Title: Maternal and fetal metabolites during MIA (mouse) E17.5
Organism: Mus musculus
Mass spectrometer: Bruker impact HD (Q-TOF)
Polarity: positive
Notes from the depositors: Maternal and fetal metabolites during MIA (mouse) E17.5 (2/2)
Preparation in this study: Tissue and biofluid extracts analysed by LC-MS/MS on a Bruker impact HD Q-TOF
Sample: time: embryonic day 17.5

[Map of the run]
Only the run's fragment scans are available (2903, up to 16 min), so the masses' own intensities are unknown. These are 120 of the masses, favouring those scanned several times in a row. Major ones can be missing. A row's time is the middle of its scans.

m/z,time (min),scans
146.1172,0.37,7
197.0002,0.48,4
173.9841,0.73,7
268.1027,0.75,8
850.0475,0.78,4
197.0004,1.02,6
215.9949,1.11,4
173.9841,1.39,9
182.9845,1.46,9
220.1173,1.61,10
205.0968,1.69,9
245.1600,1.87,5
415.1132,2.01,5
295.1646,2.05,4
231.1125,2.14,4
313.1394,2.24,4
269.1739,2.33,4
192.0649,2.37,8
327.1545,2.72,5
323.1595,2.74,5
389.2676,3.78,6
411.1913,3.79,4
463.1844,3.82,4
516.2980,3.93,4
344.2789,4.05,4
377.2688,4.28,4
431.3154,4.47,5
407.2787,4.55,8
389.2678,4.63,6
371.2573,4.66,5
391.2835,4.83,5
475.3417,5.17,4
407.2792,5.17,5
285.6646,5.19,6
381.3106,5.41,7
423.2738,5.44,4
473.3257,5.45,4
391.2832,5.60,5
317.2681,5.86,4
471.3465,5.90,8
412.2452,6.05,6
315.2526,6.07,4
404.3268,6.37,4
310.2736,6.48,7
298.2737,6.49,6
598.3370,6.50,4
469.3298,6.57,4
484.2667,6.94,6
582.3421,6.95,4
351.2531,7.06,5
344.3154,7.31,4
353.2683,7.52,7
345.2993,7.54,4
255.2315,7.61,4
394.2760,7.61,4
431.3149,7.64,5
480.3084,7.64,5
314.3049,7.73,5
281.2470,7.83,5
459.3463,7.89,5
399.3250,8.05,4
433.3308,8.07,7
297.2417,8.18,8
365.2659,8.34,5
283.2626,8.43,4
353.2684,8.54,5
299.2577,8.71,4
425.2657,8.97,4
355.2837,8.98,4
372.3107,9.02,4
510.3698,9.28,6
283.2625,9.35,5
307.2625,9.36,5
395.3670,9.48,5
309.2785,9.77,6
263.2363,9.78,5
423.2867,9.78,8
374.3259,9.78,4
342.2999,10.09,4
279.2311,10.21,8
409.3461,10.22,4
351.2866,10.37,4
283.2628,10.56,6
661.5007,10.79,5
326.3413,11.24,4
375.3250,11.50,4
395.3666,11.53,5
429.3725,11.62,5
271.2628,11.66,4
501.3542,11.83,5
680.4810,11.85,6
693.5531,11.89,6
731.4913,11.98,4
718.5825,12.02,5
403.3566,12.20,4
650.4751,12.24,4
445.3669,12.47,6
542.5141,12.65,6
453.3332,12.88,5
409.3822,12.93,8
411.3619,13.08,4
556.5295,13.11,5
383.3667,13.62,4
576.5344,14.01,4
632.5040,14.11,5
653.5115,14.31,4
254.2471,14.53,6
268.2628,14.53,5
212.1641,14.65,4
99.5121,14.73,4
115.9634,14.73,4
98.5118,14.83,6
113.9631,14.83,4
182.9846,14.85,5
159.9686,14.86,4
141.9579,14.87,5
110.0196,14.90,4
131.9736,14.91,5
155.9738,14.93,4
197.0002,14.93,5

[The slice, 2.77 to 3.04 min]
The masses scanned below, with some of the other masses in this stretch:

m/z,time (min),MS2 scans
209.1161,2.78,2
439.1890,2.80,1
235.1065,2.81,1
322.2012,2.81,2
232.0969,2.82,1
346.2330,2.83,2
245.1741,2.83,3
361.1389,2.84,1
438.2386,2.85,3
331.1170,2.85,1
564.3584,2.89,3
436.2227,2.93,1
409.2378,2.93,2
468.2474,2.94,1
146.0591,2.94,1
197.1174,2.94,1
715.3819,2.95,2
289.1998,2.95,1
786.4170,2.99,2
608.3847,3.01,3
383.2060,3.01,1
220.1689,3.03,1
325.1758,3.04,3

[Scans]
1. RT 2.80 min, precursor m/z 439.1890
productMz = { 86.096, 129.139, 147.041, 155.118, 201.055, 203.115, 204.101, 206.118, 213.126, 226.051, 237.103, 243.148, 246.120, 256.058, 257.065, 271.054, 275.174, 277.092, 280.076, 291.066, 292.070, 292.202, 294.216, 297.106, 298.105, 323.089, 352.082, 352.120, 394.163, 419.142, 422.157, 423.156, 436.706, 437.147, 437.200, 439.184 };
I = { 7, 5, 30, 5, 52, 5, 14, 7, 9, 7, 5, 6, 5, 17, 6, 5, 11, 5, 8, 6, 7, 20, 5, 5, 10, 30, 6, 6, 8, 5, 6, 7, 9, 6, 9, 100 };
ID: By mass alone: 155.118 C8H15N2O+, 86.096 C5H12N+.

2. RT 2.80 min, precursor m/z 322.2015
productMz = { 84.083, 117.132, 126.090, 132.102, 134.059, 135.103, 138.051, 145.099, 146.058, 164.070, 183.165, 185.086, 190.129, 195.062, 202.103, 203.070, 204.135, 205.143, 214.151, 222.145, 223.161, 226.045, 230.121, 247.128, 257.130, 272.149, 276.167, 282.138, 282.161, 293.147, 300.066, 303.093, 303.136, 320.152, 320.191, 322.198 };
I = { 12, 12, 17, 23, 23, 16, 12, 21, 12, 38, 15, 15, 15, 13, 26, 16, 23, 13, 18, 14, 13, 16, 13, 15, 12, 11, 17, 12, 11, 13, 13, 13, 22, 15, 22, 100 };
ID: Best ion formula, uncertain: C18H28NO4+.

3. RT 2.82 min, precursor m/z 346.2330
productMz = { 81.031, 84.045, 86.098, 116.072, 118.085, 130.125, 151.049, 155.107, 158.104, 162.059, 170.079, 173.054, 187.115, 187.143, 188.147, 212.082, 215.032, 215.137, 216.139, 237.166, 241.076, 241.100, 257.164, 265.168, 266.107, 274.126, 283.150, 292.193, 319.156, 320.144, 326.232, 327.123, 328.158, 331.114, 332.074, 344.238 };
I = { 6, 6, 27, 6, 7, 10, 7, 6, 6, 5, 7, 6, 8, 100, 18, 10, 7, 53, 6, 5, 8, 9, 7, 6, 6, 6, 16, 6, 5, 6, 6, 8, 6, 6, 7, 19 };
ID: Best ion formula, uncertain: C16H32N3O5+.

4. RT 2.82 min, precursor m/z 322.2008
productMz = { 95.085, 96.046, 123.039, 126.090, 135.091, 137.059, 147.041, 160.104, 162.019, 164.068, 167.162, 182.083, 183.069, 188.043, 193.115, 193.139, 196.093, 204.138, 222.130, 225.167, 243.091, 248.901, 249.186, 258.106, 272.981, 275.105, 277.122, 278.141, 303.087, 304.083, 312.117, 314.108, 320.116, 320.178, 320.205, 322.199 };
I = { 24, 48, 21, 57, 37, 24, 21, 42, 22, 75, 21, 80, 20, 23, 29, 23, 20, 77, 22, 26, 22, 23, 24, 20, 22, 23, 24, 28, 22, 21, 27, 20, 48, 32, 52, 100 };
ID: Best ion formula, uncertain: C18H28NO4+. Much of the strong signal is not assigned to this ion.

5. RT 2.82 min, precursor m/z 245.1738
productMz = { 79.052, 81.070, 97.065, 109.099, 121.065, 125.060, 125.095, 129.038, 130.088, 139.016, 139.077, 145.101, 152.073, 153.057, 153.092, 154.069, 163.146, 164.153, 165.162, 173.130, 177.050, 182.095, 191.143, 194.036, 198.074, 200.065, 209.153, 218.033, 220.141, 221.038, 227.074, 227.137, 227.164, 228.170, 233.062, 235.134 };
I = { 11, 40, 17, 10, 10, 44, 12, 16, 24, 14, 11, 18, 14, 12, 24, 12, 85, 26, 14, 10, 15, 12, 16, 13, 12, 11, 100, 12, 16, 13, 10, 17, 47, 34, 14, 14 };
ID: The ion is C13H25O4+.

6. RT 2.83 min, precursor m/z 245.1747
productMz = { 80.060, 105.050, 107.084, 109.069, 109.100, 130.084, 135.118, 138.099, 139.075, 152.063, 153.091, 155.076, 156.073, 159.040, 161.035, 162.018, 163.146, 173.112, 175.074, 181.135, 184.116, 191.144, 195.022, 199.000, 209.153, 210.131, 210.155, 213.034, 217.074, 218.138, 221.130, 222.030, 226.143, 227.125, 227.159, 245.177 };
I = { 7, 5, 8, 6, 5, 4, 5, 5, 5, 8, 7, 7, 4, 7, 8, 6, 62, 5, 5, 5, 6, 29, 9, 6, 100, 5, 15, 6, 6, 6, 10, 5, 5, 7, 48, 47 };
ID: C13H25O4+; most likely C13H24O4 as [M+H]+. No structure assigned.

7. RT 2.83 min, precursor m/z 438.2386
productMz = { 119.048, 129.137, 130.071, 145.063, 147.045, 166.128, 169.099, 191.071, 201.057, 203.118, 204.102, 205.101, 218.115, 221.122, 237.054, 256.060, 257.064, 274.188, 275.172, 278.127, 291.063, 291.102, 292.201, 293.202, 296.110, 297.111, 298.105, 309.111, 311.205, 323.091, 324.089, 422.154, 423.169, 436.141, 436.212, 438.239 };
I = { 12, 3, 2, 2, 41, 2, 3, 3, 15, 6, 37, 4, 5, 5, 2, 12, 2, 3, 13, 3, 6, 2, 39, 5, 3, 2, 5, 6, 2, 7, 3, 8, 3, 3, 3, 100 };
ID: [M+H]+ of C25H31N3O4; best candidate, uncertain: Dicoumaroyl Spermidine, O=C(C=Cc1ccc(O)cc1)NCCCCNCCCNC(=O)C=Cc1ccc(O)cc1.
Chance of each structure for C25H31N3O4 [M+H]+:
- Dicoumaroyl Spermidine, O=C(C=Cc1ccc(O)cc1)NCCCCNCCCNC(=O)C=Cc1ccc(O)cc1 (51%)
- O=C1CC(c2ccc(O)cc2)NCCCN(C(=O)C=Cc2ccc(O)cc2)CCCCN1 (18%)
- something else (31%)
Peaks:
- 438.239 C25H32N3O4+ precursor
- 309.111 C19H17O4+
- 298.105 C17H16NO4+
- 297.111 C18H17O4+
- 292.201 C16H26N3O2+
- 291.102 C19H15O3+
- 278.127 C17H16N3O+
- 256.060 C14H10NO4+
- 237.054 C15H9O3+
- 205.101 C16H13+
- 204.102 C12H14NO2+
- 203.118 C12H15N2O+
- 129.137 C7H17N2+
- 119.048 C8H7O+

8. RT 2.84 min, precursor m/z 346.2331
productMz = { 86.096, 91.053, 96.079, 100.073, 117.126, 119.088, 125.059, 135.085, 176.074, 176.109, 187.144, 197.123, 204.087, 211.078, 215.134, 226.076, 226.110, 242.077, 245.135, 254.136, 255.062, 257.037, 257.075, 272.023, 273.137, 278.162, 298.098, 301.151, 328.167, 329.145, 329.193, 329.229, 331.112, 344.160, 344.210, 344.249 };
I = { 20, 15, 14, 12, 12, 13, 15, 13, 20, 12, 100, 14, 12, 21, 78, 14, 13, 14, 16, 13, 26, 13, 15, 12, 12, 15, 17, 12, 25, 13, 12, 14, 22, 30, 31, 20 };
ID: Best ion formula, uncertain: C16H32N3O5+. Much of the strong signal is not assigned to this ion.

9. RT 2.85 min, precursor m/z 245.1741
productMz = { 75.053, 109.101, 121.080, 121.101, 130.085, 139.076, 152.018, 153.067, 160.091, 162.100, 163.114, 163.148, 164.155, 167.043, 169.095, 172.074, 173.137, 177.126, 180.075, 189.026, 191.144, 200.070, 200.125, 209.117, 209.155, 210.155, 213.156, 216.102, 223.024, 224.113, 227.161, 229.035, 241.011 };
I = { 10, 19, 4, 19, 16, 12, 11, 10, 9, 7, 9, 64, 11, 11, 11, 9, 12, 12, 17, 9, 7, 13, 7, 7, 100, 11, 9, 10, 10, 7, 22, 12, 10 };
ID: C13H25O4+; most likely C13H24O4 as [M+H]+. No structure assigned.

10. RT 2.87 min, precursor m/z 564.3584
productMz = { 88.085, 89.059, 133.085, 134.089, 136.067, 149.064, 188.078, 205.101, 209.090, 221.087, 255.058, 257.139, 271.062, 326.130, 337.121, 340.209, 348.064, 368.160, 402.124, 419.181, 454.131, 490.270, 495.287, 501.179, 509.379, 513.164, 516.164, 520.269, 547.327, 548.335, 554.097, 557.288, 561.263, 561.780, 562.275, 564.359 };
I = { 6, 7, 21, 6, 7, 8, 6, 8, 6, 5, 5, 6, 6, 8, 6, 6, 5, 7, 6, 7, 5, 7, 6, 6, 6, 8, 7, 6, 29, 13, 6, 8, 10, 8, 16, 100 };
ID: The ion is C24H54NO13+. A better scan would help confirm this.

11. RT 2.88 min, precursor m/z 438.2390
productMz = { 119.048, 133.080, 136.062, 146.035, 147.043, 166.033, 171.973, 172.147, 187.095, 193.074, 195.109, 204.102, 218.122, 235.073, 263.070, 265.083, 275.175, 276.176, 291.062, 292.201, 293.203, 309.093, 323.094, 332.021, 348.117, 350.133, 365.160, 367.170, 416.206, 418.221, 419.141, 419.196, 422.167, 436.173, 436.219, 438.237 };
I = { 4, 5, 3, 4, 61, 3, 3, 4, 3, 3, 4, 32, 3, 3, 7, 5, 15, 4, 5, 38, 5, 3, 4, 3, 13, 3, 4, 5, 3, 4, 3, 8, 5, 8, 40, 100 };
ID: Best ion formula, uncertain: C25H32N3O4+.
Chance of each structure for C25H31N3O4 [M+H]+:
- Dicoumaroyl Spermidine, O=C(C=Cc1ccc(O)cc1)NCCCCNCCCNC(=O)C=Cc1ccc(O)cc1 (32%)
- O=C1CC(c2ccc(O)cc2)NCCCN(C(=O)C=Cc2ccc(O)cc2)CCCCN1 (8%)
- something else (60%)
Peaks:
- 438.237 C25H32N3O4+ precursor
- 292.201 C16H26N3O2+
- 275.175 C16H23N2O2+
- 263.070 C17H11O3+
- 204.102 C12H14NO2+
- 147.043 C9H7O2+
- 146.035 C7H4N3O+
- 119.048 C8H7O+

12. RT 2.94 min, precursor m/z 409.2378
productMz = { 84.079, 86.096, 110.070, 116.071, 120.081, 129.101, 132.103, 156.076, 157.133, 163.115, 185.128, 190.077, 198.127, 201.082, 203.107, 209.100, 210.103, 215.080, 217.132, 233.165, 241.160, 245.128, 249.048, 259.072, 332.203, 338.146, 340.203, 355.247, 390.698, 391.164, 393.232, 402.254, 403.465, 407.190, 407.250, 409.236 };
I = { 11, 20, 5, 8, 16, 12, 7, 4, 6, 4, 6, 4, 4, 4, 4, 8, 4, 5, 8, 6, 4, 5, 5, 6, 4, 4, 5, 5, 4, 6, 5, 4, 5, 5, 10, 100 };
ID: By mass alone: 157.133 C8H17N2O+, 120.081 C8H10N+, 116.071 C5H10NO2+, 110.070 C5H8N3+, 86.096 C5H12N+.

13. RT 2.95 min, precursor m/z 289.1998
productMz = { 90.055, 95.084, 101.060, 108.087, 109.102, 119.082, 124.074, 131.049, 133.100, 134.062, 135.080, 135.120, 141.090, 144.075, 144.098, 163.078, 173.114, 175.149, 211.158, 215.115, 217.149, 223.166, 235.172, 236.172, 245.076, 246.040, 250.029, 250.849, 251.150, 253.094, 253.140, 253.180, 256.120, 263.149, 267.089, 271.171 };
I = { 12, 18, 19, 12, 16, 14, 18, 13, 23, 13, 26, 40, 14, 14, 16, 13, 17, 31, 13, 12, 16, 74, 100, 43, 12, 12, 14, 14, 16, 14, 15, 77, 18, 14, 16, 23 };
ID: By mass alone: 109.102 C8H13+.

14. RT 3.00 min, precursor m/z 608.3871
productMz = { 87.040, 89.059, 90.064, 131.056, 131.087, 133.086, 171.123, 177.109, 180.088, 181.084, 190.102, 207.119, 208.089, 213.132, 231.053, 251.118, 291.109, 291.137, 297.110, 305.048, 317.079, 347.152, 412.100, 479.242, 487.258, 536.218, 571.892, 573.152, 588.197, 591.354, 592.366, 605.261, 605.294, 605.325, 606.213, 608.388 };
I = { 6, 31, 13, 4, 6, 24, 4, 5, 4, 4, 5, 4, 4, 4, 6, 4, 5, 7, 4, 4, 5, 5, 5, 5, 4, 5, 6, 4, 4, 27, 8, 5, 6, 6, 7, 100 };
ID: By mass alone: 171.123 C7H15N4O+, 133.086 C6H13O3+, 89.059 C4H9O2+.

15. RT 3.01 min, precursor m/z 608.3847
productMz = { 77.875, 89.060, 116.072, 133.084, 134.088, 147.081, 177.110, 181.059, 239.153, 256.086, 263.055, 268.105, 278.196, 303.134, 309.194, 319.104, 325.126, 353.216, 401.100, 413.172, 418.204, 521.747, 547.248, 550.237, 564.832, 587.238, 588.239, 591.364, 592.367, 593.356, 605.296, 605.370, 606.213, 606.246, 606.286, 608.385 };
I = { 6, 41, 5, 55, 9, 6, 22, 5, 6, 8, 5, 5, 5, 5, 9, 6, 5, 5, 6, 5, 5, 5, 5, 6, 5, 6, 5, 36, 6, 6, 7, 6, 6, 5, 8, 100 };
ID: The ion is C26H58NO14+.

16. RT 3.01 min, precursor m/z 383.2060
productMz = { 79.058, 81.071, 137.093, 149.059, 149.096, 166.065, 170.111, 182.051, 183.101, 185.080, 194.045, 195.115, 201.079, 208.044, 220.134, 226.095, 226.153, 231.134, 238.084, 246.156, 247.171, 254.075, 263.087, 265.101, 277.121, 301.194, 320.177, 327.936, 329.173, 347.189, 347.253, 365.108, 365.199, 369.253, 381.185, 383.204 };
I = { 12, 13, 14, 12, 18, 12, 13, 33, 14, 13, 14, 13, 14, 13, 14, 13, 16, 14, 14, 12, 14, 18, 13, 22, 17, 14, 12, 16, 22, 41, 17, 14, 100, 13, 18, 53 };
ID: Best ion formula, uncertain: C20H31O7+.

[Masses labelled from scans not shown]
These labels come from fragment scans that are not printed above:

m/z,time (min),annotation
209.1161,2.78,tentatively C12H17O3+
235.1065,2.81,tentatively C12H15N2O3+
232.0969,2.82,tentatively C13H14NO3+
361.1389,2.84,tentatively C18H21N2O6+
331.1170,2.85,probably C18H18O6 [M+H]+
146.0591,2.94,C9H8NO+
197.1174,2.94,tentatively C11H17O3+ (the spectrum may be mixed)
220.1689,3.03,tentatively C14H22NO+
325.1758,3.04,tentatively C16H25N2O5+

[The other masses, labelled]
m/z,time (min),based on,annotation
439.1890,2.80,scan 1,unknown
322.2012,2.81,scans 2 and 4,tentatively C18H28NO4+
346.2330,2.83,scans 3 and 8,tentatively C16H32N3O5+
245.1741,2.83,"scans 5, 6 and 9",probably C13H24O4 [M+H]+
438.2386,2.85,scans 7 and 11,"tentatively Dicoumaroyl Spermidine, C25H31N3O4 [M+H]+"
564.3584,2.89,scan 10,"probably C24H54NO13+, in a PEG-type series, so probably a contaminant"
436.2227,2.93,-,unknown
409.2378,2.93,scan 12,unknown
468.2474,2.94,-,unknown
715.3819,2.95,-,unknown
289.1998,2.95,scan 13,unknown
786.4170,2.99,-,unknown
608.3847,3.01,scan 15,"probably C26H58NO14+, in a PEG-type series, so probably a contaminant"
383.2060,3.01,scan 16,tentatively C20H31O7+